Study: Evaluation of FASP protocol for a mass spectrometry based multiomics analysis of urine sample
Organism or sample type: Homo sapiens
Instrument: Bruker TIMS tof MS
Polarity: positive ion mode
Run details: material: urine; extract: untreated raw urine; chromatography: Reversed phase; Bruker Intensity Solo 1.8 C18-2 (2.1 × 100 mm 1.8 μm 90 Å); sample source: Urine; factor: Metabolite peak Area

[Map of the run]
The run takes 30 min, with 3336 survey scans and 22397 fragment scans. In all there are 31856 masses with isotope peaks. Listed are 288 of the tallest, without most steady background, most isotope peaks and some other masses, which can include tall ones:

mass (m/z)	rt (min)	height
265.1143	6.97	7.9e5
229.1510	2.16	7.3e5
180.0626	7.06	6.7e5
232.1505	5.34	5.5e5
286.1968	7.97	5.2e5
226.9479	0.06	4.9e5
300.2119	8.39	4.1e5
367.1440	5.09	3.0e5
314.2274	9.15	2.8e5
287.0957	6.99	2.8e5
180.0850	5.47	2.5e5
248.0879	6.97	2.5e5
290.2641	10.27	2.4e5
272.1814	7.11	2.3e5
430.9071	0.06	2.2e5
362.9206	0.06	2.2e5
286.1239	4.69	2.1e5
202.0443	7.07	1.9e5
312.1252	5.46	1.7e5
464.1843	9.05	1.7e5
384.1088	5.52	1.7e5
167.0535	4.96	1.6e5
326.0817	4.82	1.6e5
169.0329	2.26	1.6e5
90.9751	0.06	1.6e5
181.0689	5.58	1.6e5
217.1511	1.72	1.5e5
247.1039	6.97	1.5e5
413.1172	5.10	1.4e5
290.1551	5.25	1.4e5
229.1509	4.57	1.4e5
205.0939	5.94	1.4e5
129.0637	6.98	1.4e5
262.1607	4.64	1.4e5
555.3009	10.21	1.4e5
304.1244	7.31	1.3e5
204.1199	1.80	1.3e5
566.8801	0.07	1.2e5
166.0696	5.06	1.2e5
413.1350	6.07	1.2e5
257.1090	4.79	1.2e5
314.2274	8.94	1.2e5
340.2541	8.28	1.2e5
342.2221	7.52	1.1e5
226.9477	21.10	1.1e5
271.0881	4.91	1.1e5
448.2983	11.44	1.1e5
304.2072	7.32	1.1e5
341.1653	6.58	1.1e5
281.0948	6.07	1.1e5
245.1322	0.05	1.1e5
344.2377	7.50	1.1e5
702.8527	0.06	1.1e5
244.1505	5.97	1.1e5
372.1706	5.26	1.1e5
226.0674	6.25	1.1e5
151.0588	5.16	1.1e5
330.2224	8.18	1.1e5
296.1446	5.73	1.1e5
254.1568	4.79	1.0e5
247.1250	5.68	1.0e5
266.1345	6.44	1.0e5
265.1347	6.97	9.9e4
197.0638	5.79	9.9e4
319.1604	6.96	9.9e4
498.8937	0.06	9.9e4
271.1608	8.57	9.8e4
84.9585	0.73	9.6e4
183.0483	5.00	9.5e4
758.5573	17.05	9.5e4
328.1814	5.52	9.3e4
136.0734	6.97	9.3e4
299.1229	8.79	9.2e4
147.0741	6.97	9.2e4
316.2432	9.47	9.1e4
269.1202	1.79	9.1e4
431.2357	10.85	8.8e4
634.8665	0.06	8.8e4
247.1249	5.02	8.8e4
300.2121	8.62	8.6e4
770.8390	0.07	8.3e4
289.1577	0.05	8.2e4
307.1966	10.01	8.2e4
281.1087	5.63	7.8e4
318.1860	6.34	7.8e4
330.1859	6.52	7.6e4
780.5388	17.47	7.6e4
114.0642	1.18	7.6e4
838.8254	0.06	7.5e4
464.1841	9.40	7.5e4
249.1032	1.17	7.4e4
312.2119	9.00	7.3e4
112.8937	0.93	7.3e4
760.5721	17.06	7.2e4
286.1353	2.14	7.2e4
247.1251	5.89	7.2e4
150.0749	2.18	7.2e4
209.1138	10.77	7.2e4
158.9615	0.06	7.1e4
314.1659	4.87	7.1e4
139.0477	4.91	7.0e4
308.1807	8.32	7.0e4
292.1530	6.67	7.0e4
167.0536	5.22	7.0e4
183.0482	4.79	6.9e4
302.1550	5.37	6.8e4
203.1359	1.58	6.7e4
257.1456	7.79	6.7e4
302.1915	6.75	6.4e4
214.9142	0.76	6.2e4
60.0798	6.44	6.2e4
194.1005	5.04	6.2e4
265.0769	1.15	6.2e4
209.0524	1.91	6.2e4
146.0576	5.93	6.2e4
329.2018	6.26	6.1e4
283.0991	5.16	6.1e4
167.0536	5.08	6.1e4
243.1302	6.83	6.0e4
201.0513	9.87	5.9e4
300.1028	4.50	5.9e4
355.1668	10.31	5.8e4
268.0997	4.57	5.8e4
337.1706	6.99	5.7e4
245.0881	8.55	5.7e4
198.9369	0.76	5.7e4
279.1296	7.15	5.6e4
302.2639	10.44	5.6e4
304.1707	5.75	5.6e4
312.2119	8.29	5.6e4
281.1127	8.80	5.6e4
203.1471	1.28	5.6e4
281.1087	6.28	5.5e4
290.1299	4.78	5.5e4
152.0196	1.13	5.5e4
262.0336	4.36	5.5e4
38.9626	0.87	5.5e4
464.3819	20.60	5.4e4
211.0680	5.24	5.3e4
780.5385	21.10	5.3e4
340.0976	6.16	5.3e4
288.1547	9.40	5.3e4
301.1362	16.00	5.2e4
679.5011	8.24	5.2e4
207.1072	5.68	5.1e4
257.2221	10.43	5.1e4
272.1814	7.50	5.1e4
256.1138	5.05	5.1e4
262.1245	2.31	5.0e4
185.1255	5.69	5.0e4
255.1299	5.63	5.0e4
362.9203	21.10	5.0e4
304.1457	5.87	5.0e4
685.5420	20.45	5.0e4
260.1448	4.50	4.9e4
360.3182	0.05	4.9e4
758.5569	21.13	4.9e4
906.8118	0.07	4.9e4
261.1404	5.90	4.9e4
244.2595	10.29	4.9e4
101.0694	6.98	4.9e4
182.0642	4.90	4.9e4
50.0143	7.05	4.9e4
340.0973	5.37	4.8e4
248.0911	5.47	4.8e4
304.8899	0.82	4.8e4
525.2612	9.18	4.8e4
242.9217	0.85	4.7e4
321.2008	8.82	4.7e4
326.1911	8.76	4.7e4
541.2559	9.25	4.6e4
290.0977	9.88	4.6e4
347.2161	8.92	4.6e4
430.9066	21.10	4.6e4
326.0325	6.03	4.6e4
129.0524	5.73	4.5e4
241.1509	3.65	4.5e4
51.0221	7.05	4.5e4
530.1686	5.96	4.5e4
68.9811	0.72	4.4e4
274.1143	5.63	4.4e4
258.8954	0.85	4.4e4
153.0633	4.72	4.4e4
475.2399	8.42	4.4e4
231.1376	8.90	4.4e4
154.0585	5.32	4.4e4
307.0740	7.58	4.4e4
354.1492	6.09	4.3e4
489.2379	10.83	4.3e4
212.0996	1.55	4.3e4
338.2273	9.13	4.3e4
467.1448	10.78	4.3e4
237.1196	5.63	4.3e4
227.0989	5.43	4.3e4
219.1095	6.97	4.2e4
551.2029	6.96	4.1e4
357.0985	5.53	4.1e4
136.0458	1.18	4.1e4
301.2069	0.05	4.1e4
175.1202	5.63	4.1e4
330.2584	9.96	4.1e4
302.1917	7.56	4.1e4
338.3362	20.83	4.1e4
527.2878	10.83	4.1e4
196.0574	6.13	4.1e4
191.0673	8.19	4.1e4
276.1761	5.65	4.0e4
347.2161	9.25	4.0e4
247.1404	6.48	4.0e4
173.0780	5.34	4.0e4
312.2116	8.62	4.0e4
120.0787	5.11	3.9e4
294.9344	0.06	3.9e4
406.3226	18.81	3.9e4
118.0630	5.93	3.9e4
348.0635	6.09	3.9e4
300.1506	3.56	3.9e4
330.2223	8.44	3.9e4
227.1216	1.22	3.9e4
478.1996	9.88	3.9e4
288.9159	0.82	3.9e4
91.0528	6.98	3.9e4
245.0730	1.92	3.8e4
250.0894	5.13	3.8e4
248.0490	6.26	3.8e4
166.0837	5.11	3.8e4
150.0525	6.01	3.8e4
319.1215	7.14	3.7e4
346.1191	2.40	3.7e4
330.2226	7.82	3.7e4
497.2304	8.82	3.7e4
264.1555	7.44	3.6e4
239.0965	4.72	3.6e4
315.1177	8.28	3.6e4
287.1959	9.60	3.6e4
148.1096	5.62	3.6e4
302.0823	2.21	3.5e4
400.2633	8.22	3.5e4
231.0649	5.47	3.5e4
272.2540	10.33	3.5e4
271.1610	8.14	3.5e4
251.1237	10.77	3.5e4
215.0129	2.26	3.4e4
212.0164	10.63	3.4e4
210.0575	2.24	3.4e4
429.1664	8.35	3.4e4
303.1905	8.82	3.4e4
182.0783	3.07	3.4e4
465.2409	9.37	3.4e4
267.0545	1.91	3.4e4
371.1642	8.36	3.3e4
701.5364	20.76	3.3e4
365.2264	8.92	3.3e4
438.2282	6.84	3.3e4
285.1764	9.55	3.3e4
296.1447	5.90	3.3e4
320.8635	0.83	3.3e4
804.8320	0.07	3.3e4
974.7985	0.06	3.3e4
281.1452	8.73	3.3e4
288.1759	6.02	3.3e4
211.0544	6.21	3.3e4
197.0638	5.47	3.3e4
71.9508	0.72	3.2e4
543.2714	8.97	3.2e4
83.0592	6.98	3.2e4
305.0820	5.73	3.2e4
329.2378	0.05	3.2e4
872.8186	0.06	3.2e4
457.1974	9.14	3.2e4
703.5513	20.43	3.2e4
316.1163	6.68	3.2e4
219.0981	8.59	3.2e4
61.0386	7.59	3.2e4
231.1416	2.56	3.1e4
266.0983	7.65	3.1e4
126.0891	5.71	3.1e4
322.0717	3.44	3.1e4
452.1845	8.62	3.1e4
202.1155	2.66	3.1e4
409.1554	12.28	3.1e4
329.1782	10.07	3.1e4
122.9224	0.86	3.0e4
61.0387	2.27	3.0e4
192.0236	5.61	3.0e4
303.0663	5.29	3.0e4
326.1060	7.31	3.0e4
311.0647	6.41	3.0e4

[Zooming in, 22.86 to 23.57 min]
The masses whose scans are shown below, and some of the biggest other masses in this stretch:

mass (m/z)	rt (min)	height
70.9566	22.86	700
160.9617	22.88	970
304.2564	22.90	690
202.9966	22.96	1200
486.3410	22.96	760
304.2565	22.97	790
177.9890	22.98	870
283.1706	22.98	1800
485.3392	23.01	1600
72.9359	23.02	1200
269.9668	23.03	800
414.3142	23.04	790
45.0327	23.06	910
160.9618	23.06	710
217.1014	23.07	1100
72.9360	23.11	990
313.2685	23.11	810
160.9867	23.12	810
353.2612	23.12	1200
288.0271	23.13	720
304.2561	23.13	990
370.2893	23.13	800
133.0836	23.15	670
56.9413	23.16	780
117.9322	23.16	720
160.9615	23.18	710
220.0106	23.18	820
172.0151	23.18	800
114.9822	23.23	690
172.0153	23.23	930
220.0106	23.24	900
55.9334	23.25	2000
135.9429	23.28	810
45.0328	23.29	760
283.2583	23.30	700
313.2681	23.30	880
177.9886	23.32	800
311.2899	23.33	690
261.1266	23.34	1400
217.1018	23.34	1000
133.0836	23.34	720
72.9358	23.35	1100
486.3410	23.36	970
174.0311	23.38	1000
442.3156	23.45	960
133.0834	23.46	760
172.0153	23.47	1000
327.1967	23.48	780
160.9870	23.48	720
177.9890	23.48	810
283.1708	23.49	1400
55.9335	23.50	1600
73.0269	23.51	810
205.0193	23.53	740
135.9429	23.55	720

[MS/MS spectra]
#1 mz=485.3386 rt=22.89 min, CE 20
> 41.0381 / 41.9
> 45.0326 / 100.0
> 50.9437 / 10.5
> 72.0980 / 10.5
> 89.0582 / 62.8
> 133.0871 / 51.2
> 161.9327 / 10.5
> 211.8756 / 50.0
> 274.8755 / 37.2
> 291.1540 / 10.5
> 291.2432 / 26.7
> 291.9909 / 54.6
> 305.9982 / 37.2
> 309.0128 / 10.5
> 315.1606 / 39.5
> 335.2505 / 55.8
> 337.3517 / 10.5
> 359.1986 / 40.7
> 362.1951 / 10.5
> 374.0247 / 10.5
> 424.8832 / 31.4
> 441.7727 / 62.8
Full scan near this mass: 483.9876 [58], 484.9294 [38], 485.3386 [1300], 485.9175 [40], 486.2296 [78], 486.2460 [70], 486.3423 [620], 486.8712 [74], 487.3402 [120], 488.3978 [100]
Small ions: 89.0582 C4H9O2+, 45.0326 C2H5O+, 41.0381 C3H5+. Commonly read as 89.0582 (polyethylene glycol unit), though other structures fit. No confident formula. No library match.

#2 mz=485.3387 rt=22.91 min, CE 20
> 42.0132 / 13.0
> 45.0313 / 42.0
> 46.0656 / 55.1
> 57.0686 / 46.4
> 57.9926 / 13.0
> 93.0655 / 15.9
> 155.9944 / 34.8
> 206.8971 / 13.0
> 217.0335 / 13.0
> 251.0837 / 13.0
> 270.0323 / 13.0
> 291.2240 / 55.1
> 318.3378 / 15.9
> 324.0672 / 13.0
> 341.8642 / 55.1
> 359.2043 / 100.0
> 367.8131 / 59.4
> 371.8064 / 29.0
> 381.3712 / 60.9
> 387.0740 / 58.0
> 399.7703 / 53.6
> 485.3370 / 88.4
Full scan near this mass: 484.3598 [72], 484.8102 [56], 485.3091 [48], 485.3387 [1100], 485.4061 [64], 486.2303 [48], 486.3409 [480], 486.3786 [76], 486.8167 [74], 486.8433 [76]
Small ions: 57.0686 C4H9+, 46.0656 C2H8N+. No confident formula. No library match.

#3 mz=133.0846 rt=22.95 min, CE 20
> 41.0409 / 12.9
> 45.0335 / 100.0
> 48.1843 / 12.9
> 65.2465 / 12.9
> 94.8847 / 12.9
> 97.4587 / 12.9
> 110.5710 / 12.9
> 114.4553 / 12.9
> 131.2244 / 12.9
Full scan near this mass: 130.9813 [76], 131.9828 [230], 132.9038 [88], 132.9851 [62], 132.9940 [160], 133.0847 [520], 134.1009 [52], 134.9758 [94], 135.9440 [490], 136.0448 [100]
Ion formula C6H13O3+; adduct and structure open. Some main peaks are unassigned, so the spectrum may be mixed.

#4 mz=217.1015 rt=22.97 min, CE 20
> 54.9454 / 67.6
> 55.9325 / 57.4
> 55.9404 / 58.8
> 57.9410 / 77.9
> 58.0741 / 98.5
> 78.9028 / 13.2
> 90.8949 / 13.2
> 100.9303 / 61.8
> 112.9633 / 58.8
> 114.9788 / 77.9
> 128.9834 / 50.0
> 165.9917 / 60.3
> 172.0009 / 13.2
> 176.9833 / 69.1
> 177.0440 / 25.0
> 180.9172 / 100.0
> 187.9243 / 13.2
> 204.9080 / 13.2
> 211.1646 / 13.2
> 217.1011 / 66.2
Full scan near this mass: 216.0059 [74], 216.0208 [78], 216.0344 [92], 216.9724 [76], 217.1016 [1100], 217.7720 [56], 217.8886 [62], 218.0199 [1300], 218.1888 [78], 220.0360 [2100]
Likely inorganic or metal-containing ion. This scan alone may not settle the call. Estimated probability 0.78.

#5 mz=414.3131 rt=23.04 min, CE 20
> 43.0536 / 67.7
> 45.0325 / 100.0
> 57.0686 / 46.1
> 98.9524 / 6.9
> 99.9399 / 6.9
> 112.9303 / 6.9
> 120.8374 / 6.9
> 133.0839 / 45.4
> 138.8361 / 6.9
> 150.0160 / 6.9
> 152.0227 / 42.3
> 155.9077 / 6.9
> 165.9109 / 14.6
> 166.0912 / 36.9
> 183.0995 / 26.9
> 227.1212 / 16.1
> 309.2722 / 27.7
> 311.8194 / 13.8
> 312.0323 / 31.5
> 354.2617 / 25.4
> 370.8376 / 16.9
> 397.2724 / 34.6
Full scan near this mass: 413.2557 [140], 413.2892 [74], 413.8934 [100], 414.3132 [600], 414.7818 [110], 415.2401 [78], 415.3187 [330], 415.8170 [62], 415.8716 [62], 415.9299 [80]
Small ions: 57.0686 C4H9+, 45.0325 C2H5O+, 43.0536 C3H7+. No confident formula. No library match.

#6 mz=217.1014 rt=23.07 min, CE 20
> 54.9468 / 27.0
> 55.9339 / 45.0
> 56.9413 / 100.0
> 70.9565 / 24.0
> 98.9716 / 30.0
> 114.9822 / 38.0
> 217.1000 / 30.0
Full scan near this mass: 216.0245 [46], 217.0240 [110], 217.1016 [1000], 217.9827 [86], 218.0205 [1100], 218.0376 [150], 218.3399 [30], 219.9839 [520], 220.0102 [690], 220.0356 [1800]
Likely inorganic or metal-containing ion. Estimated probability 0.80.

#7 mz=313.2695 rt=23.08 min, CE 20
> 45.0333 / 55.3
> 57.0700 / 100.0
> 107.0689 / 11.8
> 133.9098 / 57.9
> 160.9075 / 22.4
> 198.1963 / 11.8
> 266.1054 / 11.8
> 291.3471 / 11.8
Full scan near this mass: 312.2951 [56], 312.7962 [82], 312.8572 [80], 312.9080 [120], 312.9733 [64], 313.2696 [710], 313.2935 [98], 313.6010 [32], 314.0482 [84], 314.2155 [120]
Best ion formula, uncertain: C19H37O3+. This scan alone may not settle the call. Estimated probability 0.81.
Fragment ions: m/z 45.0333 C2H5O+; m/z 57.0700 C4H9+; m/z 107.0689 C4H11O3+

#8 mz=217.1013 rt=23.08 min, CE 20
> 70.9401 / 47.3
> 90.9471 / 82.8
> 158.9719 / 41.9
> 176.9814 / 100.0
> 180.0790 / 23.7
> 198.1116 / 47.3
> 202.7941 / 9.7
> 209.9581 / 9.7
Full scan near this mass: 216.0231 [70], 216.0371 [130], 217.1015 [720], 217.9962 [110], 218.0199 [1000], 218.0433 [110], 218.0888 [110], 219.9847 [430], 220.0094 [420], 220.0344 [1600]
Likely inorganic or metal-containing ion. This scan alone may not settle the call. Estimated probability 0.78.

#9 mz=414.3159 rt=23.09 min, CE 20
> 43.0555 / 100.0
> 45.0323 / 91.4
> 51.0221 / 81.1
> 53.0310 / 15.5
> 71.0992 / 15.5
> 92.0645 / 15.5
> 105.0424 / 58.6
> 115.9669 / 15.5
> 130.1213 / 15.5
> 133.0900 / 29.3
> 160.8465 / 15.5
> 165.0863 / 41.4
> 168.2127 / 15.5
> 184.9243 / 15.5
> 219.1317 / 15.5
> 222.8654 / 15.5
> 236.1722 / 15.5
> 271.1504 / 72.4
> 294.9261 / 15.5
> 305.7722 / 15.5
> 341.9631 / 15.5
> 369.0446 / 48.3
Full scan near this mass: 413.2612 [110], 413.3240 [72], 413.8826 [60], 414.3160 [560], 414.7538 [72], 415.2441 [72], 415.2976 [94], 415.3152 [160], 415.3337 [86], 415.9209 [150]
Small ions: 45.0323 C2H5O+, 43.0555 C3H7+. No confident formula. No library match.

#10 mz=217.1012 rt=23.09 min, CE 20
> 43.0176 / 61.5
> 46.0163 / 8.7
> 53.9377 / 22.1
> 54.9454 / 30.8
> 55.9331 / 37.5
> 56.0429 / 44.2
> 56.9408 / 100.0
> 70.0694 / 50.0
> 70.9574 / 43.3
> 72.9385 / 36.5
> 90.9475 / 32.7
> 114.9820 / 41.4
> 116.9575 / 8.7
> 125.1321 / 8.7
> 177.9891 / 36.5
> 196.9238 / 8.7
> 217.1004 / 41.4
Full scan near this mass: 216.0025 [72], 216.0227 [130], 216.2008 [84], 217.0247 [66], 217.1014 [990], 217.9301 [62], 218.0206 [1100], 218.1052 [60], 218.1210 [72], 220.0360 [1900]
Likely inorganic or metal-containing ion. This scan alone may not settle the call. Estimated probability 0.78.

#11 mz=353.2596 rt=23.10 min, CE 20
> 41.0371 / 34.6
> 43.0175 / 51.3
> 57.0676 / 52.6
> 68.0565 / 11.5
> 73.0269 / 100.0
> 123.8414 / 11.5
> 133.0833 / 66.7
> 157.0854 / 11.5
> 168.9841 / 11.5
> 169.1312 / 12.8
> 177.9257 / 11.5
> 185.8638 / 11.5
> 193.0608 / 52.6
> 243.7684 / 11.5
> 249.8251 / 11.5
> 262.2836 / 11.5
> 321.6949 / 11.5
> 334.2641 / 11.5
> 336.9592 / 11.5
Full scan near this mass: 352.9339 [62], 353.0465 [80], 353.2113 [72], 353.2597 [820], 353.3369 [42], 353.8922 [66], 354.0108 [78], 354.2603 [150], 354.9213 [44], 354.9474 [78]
Small ions: 73.0269 C3H5O2+, 43.0175 C2H3O+, 41.0371 C3H5+. No confident formula. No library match.

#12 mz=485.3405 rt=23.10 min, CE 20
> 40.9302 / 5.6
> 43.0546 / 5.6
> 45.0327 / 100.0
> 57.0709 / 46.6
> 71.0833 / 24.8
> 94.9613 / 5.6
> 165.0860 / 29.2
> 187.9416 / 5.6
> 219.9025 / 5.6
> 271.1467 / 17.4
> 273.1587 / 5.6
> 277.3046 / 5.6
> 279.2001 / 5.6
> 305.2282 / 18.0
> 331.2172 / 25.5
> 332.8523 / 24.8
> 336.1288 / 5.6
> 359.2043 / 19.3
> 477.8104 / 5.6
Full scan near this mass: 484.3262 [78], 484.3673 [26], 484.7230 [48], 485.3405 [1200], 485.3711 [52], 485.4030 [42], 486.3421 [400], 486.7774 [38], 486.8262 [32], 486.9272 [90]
Small ions: 71.0833 C5H11+, 57.0709 C4H9+, 45.0327 C2H5O+, 43.0546 C3H7+. No confident formula. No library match.

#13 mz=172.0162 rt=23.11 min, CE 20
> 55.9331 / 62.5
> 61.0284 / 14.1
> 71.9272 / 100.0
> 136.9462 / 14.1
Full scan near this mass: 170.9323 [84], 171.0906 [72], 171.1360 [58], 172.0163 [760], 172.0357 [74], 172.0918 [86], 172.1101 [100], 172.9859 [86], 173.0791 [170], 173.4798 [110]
Likely inorganic or metal-containing ion. Estimated probability 0.65.

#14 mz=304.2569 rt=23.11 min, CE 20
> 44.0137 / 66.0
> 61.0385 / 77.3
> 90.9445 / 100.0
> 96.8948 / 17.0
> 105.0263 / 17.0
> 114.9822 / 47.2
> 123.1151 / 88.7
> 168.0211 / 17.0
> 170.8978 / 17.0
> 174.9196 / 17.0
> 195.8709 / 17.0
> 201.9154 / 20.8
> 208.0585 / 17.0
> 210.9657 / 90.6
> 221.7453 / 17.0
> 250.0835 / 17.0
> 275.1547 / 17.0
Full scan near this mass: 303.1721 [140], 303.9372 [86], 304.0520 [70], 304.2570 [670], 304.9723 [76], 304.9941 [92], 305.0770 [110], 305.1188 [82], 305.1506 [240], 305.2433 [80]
Best ion formula, uncertain: C18H35NNaO+. This ion alone may not settle the call. Some main peaks are unassigned, so the spectrum may be mixed.

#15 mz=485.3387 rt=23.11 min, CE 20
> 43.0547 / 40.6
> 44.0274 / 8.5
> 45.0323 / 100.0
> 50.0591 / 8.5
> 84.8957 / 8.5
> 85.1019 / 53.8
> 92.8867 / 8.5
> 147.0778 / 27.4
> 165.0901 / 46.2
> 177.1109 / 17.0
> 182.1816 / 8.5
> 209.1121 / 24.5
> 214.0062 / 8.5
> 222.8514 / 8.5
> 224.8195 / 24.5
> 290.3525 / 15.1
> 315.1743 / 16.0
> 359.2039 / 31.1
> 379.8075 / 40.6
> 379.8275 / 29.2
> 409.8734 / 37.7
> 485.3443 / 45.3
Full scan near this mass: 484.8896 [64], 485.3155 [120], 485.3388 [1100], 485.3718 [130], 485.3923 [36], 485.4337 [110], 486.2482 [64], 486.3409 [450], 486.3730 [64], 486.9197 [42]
Small ions: 85.1019 C6H13+, 45.0323 C2H5O+, 43.0547 C3H7+. No confident formula. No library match.

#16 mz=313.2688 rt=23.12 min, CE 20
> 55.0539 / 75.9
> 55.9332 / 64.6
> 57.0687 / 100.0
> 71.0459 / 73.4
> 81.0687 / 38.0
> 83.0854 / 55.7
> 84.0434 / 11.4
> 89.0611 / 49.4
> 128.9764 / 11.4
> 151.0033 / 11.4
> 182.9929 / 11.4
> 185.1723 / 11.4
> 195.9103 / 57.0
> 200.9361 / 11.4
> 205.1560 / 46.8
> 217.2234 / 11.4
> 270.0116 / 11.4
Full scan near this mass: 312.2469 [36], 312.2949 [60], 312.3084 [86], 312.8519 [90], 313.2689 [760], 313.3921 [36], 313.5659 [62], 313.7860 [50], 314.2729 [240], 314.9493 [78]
Best ion formula, uncertain: C19H37O3+. This scan alone may not settle the call. Some main peaks are unassigned, so the spectrum may be mixed.

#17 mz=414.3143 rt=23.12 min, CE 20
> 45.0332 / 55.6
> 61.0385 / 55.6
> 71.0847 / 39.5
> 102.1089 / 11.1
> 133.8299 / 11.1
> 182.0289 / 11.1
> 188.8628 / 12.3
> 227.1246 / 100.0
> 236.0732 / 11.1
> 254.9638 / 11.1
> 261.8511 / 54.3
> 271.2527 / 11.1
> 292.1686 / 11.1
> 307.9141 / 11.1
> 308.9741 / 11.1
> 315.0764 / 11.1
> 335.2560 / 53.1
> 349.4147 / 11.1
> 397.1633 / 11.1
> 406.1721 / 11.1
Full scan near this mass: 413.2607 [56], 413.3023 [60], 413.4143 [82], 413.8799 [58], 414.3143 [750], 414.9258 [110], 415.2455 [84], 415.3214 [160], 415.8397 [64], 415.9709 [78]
Small ions: 71.0847 C5H11+, 45.0332 C2H5O+. No confident formula. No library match.

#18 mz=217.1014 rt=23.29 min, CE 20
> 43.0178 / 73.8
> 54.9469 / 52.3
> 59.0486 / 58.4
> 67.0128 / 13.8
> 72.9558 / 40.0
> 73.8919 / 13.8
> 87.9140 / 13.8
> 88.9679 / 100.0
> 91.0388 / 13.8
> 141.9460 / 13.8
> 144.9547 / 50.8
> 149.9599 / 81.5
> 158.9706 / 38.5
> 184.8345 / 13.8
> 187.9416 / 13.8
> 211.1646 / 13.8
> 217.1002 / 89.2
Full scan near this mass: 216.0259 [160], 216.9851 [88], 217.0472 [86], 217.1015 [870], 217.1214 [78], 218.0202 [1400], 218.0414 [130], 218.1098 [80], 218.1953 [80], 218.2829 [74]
Likely inorganic or metal-containing ion. This scan alone may not settle the call. Estimated probability 0.78.

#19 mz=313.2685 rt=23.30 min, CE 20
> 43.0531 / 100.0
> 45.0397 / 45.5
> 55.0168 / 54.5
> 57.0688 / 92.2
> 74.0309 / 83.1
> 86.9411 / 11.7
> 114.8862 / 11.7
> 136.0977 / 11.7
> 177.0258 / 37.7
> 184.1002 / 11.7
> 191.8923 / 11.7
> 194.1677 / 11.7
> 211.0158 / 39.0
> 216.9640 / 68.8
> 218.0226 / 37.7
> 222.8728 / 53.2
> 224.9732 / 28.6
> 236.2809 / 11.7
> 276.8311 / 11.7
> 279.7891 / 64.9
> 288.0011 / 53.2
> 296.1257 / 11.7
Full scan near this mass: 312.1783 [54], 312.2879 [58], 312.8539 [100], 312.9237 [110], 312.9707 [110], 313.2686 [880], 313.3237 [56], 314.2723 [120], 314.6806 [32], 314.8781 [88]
Best ion formula, uncertain: C19H37O3+. This scan alone may not settle the call. Some main peaks are unassigned, so the spectrum may be mixed.

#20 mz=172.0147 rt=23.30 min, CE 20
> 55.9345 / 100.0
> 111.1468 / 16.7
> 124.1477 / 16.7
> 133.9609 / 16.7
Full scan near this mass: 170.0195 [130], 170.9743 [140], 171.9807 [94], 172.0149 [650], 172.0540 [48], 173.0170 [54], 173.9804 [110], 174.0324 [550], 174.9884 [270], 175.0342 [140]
Likely inorganic or metal-containing ion. Estimated probability 0.65.

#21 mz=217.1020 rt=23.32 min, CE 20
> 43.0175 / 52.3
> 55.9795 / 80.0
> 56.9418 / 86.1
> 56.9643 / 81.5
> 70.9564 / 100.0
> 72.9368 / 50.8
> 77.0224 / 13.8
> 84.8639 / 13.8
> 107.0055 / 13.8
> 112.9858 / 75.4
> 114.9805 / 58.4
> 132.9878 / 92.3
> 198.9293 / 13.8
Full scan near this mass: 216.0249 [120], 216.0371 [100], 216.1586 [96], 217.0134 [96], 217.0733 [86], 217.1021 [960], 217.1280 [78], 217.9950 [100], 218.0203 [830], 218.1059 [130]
Likely inorganic or metal-containing ion. This scan alone may not settle the call. Estimated probability 0.78.

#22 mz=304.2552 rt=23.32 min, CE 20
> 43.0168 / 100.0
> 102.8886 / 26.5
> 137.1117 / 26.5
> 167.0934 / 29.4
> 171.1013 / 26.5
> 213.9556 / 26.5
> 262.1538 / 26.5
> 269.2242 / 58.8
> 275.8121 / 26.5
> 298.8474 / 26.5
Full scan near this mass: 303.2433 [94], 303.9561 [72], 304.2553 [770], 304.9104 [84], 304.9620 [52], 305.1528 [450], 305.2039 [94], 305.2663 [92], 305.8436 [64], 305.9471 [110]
Best ion formula, uncertain: C18H35NNaO+. This ion alone may not settle the call.

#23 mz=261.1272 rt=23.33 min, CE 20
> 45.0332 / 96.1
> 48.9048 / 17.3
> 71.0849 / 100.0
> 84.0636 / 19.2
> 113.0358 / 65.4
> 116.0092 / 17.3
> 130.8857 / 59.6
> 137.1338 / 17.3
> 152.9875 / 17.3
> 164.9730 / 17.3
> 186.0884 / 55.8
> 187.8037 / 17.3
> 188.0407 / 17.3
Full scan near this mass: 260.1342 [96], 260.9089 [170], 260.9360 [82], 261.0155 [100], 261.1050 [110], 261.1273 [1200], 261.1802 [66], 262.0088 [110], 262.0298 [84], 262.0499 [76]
Small ions: 71.0849 C5H11+, 45.0332 C2H5O+. No confident formula. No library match.

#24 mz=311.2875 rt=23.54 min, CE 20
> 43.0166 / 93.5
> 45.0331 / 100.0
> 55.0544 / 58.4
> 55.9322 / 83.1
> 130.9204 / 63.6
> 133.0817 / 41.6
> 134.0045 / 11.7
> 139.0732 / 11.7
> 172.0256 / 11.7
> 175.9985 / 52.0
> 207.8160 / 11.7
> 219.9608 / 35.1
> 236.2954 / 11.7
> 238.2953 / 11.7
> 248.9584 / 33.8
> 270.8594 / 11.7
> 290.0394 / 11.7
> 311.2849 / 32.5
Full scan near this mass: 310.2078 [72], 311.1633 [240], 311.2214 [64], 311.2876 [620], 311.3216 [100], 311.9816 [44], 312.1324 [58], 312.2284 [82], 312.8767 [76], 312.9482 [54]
Small ions: 55.0544 C4H7+, 45.0331 C2H5O+, 43.0166 C2H3O+. No confident formula. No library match.

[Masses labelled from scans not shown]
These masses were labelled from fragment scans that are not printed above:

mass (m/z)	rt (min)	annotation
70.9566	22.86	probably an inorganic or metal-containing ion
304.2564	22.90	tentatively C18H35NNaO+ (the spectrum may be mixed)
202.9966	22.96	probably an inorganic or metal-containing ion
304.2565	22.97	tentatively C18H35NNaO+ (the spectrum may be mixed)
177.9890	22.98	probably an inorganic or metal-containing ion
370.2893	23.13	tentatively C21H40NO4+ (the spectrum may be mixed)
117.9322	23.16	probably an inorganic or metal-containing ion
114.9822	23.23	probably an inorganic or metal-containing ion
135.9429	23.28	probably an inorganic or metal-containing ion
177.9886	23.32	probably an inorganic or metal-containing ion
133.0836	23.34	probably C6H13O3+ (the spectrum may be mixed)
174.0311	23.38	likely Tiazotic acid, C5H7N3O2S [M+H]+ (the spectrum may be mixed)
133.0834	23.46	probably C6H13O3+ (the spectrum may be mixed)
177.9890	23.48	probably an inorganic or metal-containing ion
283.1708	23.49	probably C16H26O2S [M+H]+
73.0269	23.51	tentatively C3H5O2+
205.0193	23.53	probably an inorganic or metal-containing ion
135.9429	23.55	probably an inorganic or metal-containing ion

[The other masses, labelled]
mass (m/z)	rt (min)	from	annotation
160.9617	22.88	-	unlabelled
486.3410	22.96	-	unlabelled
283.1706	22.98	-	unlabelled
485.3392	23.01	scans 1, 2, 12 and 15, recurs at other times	unlabelled (perhaps background, or a peak's tail)
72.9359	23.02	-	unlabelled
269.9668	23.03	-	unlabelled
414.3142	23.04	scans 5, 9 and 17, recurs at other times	unlabelled (perhaps background, or a peak's tail)
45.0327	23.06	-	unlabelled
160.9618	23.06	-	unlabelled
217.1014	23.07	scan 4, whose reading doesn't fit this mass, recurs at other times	unlabelled (perhaps background, or a peak's tail)
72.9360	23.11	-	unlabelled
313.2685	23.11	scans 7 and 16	tentatively C19H37O3+
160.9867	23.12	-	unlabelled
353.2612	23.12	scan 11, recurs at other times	unlabelled (perhaps background, or a peak's tail)
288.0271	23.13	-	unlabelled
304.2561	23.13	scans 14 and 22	tentatively C18H35NNaO+ (the spectrum may be mixed)
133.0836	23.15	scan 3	probably C6H13O3+ (the spectrum may be mixed)
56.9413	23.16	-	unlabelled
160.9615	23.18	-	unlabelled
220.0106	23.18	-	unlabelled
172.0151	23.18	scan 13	probably an inorganic or metal-containing ion
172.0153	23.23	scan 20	probably an inorganic or metal-containing ion
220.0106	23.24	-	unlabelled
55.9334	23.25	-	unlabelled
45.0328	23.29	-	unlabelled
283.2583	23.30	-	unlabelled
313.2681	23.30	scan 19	tentatively C19H37O3+ (the spectrum may be mixed)
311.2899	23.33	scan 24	unlabelled
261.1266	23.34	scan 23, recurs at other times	unlabelled (perhaps background, or a peak's tail)
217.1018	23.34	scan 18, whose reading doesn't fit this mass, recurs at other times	unlabelled (perhaps background, or a peak's tail)
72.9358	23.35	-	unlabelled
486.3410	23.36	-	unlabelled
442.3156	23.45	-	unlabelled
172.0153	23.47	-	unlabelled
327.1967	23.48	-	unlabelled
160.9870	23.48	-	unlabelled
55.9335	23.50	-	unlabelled